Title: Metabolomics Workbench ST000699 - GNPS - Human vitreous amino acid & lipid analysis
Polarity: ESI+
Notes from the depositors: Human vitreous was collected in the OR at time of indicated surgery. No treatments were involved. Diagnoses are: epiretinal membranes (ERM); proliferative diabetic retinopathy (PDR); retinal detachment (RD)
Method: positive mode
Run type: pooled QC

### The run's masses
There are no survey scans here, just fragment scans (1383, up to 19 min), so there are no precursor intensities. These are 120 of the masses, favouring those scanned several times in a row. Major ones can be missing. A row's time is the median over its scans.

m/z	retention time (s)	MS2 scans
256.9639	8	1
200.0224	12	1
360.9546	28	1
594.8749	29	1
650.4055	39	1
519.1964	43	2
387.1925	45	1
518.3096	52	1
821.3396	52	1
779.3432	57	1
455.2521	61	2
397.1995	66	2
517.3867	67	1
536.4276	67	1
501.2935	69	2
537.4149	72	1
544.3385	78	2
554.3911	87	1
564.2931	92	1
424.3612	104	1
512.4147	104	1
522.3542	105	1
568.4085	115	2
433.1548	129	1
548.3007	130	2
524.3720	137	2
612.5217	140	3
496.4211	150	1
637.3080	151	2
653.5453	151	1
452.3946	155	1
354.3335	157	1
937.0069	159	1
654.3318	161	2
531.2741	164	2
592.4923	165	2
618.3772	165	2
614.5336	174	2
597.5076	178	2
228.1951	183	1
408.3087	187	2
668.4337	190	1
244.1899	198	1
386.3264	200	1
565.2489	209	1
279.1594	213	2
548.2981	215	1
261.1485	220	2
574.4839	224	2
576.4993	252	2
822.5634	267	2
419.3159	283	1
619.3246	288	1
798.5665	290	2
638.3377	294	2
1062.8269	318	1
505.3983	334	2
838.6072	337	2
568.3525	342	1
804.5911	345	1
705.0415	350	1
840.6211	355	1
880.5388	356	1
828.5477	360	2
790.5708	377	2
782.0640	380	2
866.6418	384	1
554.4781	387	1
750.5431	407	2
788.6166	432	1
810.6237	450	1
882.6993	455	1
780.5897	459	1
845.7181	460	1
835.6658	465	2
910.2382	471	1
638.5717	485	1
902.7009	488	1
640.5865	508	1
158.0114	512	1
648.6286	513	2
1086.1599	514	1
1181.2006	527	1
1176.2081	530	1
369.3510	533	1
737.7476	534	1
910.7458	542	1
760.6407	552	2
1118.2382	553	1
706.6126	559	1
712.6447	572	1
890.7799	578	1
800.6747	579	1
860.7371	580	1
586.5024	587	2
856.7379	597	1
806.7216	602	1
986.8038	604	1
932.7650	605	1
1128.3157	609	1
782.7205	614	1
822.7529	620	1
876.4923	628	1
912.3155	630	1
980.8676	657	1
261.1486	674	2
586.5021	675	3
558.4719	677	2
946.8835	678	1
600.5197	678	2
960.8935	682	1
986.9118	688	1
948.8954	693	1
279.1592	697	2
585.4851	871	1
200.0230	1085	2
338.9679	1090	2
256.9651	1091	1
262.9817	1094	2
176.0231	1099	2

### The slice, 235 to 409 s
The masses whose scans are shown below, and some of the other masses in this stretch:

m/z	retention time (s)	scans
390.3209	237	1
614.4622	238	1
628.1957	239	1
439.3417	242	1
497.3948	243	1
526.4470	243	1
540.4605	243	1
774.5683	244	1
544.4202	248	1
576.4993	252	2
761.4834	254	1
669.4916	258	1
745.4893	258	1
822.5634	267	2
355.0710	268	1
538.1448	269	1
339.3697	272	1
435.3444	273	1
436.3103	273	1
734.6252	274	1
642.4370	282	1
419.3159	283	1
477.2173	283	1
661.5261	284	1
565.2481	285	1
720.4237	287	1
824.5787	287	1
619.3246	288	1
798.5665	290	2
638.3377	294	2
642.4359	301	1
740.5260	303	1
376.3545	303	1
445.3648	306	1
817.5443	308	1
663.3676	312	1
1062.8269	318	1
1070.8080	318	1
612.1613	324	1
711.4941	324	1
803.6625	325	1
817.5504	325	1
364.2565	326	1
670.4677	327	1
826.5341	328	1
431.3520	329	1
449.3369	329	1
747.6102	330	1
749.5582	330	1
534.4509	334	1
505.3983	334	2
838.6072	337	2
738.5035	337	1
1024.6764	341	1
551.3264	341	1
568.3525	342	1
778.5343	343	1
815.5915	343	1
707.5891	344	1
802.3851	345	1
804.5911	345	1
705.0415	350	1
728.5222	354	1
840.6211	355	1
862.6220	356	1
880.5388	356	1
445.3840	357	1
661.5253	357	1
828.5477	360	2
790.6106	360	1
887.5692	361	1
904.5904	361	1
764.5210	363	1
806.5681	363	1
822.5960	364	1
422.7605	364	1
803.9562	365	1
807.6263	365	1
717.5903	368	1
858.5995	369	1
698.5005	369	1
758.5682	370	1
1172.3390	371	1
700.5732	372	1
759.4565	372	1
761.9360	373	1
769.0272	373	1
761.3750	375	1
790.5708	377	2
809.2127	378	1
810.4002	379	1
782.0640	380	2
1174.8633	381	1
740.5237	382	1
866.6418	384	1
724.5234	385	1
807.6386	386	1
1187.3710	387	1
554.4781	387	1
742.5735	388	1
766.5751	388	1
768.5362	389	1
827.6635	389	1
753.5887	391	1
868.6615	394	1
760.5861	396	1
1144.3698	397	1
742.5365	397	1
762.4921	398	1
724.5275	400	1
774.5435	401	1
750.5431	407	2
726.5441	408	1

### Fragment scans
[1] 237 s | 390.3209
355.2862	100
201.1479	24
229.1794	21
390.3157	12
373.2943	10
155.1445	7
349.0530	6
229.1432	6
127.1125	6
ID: Ion formula probably C21H44NO5+.
Peak assignments: m/z 373.2943 C21H41O5+ (loss of NH3); m/z 355.2862 C21H39O4+ (loss of H2O + NH3); m/z 229.1794 C13H25O3+; m/z 201.1479 C11H21O3+; m/z 127.1125 C8H15O+

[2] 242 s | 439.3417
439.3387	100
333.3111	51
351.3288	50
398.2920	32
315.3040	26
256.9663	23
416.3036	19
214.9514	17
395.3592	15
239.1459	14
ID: The ion is C26H47O5+. This ion alone may not settle the call.

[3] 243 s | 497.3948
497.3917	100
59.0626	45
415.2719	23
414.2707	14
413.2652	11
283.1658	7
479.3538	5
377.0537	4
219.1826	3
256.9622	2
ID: The ion is C28H53N2O5+. This ion alone may not settle the call.

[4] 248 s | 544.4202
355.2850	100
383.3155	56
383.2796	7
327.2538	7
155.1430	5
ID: Ion formula probably C30H58NO7+.
Peak assignments: m/z 383.3155 C23H43O4+; m/z 383.2796 C22H39O5+; m/z 355.2850 C21H39O4+; m/z 327.2538 C19H35O4+; m/z 155.1430 C10H19O+

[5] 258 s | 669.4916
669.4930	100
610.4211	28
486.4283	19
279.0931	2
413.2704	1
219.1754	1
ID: Tentatively the lipid SM 30:1;O2 (C35H71N2O6P, [M+Na]+).
Peak assignments: m/z 669.4930 precursor; m/z 610.4211 C32H62NNaO6P+ (loss of C3H9N); m/z 219.1754 C15H23O+

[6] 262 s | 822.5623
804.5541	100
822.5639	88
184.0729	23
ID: Likely formula C46H80NO9P ([M+H]+, ion C46H81NO9P+). Class: Glycerophospholipids.
Peak assignments: m/z 822.5639 precursor; m/z 804.5541 C46H79NO8P+ (loss of H2O); m/z 184.0729 C5H15NO4P+

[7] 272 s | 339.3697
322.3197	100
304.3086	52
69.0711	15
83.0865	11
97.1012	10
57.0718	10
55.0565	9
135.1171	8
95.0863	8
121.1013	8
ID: By mass alone: 135.1171 C10H15+, 121.1013 C9H13+, 97.1012 C7H13+, 95.0863 C7H11+, 83.0865 C6H11+, 69.0711 C5H9+.

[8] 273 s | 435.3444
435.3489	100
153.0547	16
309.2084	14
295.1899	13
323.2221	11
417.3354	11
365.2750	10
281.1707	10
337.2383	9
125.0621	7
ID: Ion formula probably C27H47O4+.

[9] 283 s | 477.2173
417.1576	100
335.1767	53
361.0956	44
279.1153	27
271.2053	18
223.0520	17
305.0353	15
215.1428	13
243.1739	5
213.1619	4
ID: Ranked ion formulas (unconfirmed): C31H29N2O3+ 0.16.

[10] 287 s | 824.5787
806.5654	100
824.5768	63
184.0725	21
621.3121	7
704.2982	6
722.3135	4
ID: Tentatively the lipid PC 38:5;O (C46H82NO9P, [M+H]+).
Peak assignments: m/z 824.5768 precursor; m/z 806.5654 C46H81NO8P+ (loss of H2O); m/z 184.0725 C5H15NO4P+

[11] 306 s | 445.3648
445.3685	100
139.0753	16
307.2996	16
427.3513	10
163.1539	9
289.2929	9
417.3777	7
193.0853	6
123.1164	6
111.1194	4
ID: Ion formula probably C29H49O3+. The call may need more than this one scan.
Peak assignments: m/z 445.3685 precursor; m/z 307.2996 C21H39O+; m/z 193.0853 C11H13O3+; m/z 139.0753 C8H11O2+; m/z 123.1164 C9H15+

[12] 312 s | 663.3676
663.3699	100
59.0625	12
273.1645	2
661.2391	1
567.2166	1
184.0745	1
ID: Ion formula probably C35H57N2O6P2+. This ion alone may not settle the call.

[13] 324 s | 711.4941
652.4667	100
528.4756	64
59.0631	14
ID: Ion formula probably C42H67N2O7+. This ion alone may not settle the call.
Peak assignments: m/z 652.4667 C41H64O6+•

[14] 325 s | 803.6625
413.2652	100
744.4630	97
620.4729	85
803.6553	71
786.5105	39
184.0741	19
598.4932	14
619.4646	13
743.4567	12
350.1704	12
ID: Ion formula probably C45H92N2O7P+.

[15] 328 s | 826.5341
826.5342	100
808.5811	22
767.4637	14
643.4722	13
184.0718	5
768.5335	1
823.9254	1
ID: The ion is C46H78NNaO8P+.
Peak assignments: m/z 826.5342 precursor; m/z 767.4637 C43H69NaO8P+ (loss of C3H9N)

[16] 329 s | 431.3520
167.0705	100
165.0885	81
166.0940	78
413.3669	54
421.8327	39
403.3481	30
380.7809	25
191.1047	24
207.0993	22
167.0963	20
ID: Ion formula probably C28H47O3+.

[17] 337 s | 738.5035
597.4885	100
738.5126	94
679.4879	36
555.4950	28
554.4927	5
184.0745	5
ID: Ion formula probably C41H73NO8P+.
Peak assignments: m/z 738.5126 precursor; m/z 597.4885 C39H65O4+; m/z 554.4927 C37H64NO2+; m/z 184.0745 C5H15NO4P+

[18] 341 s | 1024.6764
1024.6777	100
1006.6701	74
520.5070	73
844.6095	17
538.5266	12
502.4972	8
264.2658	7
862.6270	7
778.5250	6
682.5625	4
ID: Likely formula C52H97NO18 ([M+H]+, ion C52H98NO18+).
Peak assignments: m/z 1024.6777 precursor; m/z 1006.6701 C52H96NO17+ (loss of H2O); m/z 862.6270 C46H88NO13+; m/z 682.5625 C40H76NO7+; m/z 502.4972 C34H64NO+
Structure candidates for C52H97NO18 [M+H]+, most likely first: 27% CCCCCCCCCCCCCC=CC(O)C(COC1OC(CO)C(OC2OC(CO)C(OC3OC(CO)C(O)C(O)C3O)C(O)C2O)C(O)C1O)NC(=O)CCCCCCCCCCCCCCC; 7% iGb3Cer d18:1/16:0, CCCCCCCCCCCCCC=CC(O)C(COC1OC(CO)C(OC2OC(CO)C(O)C(OC3OC(CO)C(O)C(O)C3O)C2O)C(O)C1O)NC(=O)CCCCCCCCCCCCCCC; 4% CCCCCCCCCCCCCC=CC(O)C(COC1OC(COC2OC(COC3OC(CO)C(O)C(O)C3O)C(O)C(O)C2O)C(O)C(O)C1O)NC(=O)CCCCCCCCCCCCCCC; 62% something else

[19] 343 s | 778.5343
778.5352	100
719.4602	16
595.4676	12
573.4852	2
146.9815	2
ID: Ion formula probably C42H78NNaO8P+.
Peak assignments: m/z 778.5352 precursor; m/z 719.4602 C39H69NaO8P+ (loss of C3H9N); m/z 146.9815 C2H5NaO4P+

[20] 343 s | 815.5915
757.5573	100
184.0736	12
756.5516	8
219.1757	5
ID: Tentatively the lipid PC 36:4;O (C44H80NO9P, [M+NH4]+).
Peak assignments: m/z 757.5573 C42H80NO8P+•; m/z 756.5516 C42H79NO8P+ (loss of C2H5NO); m/z 219.1757 C15H23O+; m/z 184.0736 C5H15NO4P+

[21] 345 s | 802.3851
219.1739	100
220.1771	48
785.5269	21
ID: Ion formula probably C38H60NO17+.
Peak assignments: m/z 219.1739 C15H23O+

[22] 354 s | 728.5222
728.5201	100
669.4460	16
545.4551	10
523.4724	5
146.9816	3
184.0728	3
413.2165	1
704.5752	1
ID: Likely formula C38H76NO8P ([M+Na]+, ion C38H76NNaO8P+).
Peak assignments: m/z 728.5201 precursor; m/z 669.4460 C35H67NaO8P+ (loss of C3H9N); m/z 146.9816 C2H5NaO4P+

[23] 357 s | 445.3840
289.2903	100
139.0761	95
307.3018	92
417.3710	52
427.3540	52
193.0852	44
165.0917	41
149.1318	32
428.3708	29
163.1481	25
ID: By mass alone: 163.1481 C12H19+.

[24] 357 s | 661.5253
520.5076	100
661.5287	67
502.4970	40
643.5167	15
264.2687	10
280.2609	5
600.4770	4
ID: Likely the lipid PE-Cer 34:1;O2 (C36H73N2O6P, [M+H]+).
Peak assignments: m/z 661.5287 precursor; m/z 643.5167 C36H72N2O5P+ (loss of H2O); m/z 600.4770 C34H67NO5P+ (loss of C2H7NO); m/z 520.5076 C34H66NO2+; m/z 502.4970 C34H64NO+; m/z 264.2687 C18H34N+

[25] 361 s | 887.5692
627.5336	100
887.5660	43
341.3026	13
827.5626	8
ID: Likely formula C47H83O13P ([M+H]+, ion C47H84O13P+).
Peak assignments: m/z 887.5660 precursor; m/z 627.5336 C41H71O4+

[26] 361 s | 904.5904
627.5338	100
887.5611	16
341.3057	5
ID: Appears at about the same time as scan 25, and together they fit one molecule, C47H83O13P, as [M+H]+ there and [M+NH4]+ here. [M+NH4]+ of PI 38:4, C47H83O13P (rule-based lipid annotation).
Peak assignments: m/z 887.5611 C47H84O13P+ (loss of NH3); m/z 627.5338 C41H71O4+; m/z 341.3057 C21H41O3+

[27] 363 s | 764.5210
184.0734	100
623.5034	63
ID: The ion is C43H75NO8P+.
Peak assignments: m/z 623.5034 C41H67O4+; m/z 184.0734 C5H15NO4P+

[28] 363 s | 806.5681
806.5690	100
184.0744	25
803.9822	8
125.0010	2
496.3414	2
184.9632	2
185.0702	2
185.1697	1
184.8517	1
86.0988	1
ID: Lipid: PC 38:6 (C46H80NO8P, [M+H]+).
Peak assignments: m/z 806.5690 precursor; m/z 184.0744 C5H15NO4P+; m/z 125.0010 C2H6O4P+

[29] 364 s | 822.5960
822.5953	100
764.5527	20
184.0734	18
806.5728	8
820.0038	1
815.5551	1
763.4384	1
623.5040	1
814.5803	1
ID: The ion is best explained as C47H85NO8P+.
Peak assignments: m/z 822.5953 precursor; m/z 806.5728 C46H81NO8P+ (loss of CH4); m/z 184.0734 C5H15NO4P+

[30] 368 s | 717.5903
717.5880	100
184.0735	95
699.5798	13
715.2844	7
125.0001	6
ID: sphingomyelin; SM 35:1;O2; C40H81N2O6P; [M+H]+.
Peak assignments: m/z 717.5880 precursor; m/z 699.5798 C40H80N2O5P+ (loss of H2O); m/z 184.0735 C5H15NO4P+; m/z 125.0001 C2H6O4P+

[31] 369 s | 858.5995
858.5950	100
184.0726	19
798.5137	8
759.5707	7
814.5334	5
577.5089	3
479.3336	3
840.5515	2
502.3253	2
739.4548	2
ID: phosphatidylcholine; PC 42:8; C50H84NO8P; [M+H]+. Only the total of carbons and double bonds is known.
Peak assignments: m/z 858.5950 precursor; m/z 814.5334 C47H77NO8P+ (loss of C3H8); m/z 759.5707 C46H80O6P+ (loss of C4H5NO2); m/z 184.0726 C5H15NO4P+

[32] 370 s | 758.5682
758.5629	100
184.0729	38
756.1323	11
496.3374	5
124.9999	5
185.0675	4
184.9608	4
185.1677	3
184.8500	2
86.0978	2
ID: Lipid: PC 34:2 (C42H80NO8P, [M+H]+). Only the total of carbons and double bonds is known.
Peak assignments: m/z 758.5629 precursor; m/z 496.3374 C24H51NO7P+; m/z 185.0675 C8H11NO4+•; m/z 184.0729 C5H15NO4P+; m/z 124.9999 C2H6O4P+

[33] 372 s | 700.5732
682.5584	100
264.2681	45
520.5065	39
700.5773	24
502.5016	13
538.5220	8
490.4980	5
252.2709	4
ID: The fragments point to hexosylceramide: HexCer 18:1;O2/16:0, C40H77NO8, [M+H]+. Double-bond positions are not determined.
Peak assignments: m/z 700.5773 precursor; m/z 682.5584 C40H76NO7+ (loss of H2O); m/z 538.5220 C34H68NO3+; m/z 520.5065 C34H66NO2+; m/z 502.5016 C34H64NO+; m/z 490.4980 C33H64NO+; m/z 264.2681 C18H34N+

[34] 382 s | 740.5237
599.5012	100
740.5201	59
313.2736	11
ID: The ion is C41H75NO8P+.
Peak assignments: m/z 740.5201 precursor; m/z 599.5012 C39H67O4+; m/z 313.2736 C19H37O3+

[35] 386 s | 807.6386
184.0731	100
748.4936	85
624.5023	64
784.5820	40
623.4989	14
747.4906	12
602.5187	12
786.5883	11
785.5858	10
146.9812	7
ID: The ion is C45H89N2NaO6P+. This ion alone may not settle the call.

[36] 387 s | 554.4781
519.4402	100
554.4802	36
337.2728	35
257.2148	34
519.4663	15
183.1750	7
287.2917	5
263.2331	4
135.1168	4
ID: The ion is C33H64NO5+.
Peak assignments: m/z 554.4802 precursor; m/z 519.4663 C33H61NO3+•; m/z 519.4402 C33H59O4+ (loss of H2O + NH3); m/z 337.2728 C21H37O3+; m/z 257.2148 C18H27N+•; m/z 183.1750 C12H23O+; m/z 135.1168 C10H15+

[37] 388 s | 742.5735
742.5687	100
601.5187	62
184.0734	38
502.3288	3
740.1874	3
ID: Lipid: PC O-34:3 (C42H80NO7P, [M+H]+). Sum composition; the individual chains are not resolved.
Peak assignments: m/z 742.5687 precursor; m/z 601.5187 C39H69O4+; m/z 502.3288 C26H49NO6P+; m/z 184.0734 C5H15NO4P+

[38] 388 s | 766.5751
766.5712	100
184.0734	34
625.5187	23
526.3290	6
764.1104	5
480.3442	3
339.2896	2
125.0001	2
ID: [M+H]+ of PC O-36:5, C44H80NO7P (rule-based lipid annotation). Sum composition; the individual chains are not resolved.
Peak assignments: m/z 766.5712 precursor; m/z 526.3290 C28H49NO6P+; m/z 480.3442 C24H51NO6P+; m/z 339.2896 C21H39O3+; m/z 184.0734 C5H15NO4P+; m/z 125.0001 C2H6O4P+

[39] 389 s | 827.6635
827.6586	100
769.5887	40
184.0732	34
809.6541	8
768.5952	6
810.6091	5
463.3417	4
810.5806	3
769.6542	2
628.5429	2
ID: Neutral losses: H2O to 809.6541, C3H9N to 768.5952.

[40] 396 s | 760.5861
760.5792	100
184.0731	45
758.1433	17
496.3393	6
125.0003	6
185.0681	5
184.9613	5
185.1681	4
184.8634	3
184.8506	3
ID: Lipid: PC 34:1 (C42H82NO8P, [M+H]+).
Peak assignments: m/z 760.5792 precursor; m/z 496.3393 C24H51NO7P+; m/z 185.0681 C8H11NO4+•; m/z 184.0731 C5H15NO4P+; m/z 125.0003 C2H6O4P+

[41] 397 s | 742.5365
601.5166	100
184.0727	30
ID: Ion formula probably C41H77NO8P+.
Peak assignments: m/z 601.5166 C39H69O4+; m/z 184.0727 C5H15NO4P+

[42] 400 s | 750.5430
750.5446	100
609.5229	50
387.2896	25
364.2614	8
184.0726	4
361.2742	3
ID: The ion is C43H77NO7P+.

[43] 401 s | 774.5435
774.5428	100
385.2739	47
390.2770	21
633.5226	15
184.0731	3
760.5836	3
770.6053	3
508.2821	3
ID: The ion is C45H77NO7P+.
Peak assignments: m/z 774.5428 precursor; m/z 508.2821 C27H43NO6P+; m/z 184.0731 C5H15NO4P+

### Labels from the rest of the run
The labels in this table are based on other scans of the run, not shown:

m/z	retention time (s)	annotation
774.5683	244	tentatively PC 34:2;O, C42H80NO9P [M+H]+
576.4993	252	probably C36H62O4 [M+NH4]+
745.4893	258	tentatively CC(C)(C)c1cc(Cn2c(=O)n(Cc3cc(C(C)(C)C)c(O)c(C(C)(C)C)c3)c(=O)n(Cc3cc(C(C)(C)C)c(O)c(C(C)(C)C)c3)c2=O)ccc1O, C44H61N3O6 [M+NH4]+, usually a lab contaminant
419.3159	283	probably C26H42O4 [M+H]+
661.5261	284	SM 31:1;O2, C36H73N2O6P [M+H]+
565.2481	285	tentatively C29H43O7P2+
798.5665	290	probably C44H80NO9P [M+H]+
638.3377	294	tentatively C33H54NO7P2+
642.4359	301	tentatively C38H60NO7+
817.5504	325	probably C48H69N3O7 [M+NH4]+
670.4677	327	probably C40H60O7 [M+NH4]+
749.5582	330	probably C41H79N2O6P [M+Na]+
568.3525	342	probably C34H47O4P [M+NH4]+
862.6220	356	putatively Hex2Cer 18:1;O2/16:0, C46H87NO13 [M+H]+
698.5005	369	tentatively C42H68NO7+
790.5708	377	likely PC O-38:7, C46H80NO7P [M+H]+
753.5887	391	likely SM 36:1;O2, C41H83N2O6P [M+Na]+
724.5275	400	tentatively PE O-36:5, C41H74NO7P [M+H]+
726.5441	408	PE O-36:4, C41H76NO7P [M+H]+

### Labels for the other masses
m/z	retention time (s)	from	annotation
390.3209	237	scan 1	tentatively C21H44NO5+
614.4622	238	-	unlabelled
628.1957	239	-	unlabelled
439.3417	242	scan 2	probably C26H47O5+
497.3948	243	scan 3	probably C28H53N2O5+
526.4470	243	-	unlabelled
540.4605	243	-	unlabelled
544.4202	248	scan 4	tentatively C30H58NO7+
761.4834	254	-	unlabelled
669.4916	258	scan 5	tentatively SM 30:1;O2, C35H71N2O6P [M+Na]+
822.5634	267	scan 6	probably C46H80NO9P [M+H]+
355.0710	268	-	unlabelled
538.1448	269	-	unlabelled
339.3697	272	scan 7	unlabelled
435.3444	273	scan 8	tentatively C27H47O4+
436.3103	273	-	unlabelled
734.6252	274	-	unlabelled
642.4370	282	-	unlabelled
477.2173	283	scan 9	unlabelled
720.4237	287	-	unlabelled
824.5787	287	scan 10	tentatively PC 38:5;O, C46H82NO9P [M+H]+
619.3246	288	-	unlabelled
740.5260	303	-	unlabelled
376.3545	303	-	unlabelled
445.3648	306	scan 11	tentatively C29H49O3+
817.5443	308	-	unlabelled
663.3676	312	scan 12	tentatively C35H57N2O6P2+
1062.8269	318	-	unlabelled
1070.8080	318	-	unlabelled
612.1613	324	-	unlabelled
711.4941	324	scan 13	tentatively C42H67N2O7+
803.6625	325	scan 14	tentatively C45H92N2O7P+
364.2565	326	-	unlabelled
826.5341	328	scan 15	C46H78NNaO8P+
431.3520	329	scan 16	tentatively C28H47O3+
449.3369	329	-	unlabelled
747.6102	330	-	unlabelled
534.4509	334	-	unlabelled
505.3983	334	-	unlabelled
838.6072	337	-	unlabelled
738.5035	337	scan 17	tentatively C41H73NO8P+
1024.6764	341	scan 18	probably C52H97NO18 [M+H]+
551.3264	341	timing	probably [M+H]+ of the molecule that gives 568.3525 (C34H47O4P)
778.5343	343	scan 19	tentatively C42H78NNaO8P+
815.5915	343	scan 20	tentatively PC 36:4;O, C44H80NO9P [M+NH4]+
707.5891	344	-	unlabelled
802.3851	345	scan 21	tentatively C38H60NO17+
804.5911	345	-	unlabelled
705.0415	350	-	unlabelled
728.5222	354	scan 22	probably C38H76NO8P [M+Na]+
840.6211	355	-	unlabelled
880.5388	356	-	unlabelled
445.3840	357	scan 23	unlabelled
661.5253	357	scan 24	likely PE-Cer 34:1;O2, C36H73N2O6P [M+H]+
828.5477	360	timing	probably [M+Na]+ of the molecule that gives 806.5681 (PC 38:6)
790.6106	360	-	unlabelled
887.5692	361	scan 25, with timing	probably [M+H]+ of the molecule that gives 904.5904 (PI 38:4)
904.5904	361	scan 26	PI 38:4, C47H83O13P [M+NH4]+
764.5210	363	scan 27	C43H75NO8P+
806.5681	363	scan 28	PC 38:6, C46H80NO8P [M+H]+
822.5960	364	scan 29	C47H85NO8P+
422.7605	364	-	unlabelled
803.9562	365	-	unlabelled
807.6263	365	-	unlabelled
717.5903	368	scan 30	SM 35:1;O2, C40H81N2O6P [M+H]+
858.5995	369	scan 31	PC 42:8, C50H84NO8P [M+H]+
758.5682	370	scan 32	PC 34:2, C42H80NO8P [M+H]+
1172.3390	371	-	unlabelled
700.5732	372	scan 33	HexCer 18:1;O2/16:0, C40H77NO8 [M+H]+
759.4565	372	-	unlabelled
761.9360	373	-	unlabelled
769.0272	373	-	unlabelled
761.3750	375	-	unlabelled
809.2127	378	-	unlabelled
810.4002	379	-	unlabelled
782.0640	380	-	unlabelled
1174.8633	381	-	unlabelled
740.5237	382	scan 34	C41H75NO8P+
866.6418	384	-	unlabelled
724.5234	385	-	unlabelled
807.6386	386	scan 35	probably C45H89N2NaO6P+
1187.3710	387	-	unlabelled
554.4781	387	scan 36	C33H64NO5+
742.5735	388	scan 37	PC O-34:3, C42H80NO7P [M+H]+
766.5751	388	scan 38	PC O-36:5, C44H80NO7P [M+H]+
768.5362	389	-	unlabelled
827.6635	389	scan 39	unlabelled
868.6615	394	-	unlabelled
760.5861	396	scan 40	PC 34:1, C42H82NO8P [M+H]+
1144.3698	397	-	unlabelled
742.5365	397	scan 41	tentatively C41H77NO8P+
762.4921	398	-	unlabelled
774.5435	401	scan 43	C45H77NO7P+
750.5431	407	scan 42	probably C43H77NO7P+

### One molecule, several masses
- At 342 s, 2 masses probably come from one molecule, C34H47O4P: 568.3525 [M+NH4]+ and 551.3264 [M+H]+.
- At 361 s, 2 masses probably come from one molecule, PI 38:4 (C47H83O13P): 904.5904 [M+NH4]+ and 887.5692 [M+H]+.
- At 363 s, 2 masses probably come from one molecule, PC 38:6 (C46H80NO8P): 806.5681 [M+H]+ and 828.5477 [M+Na]+.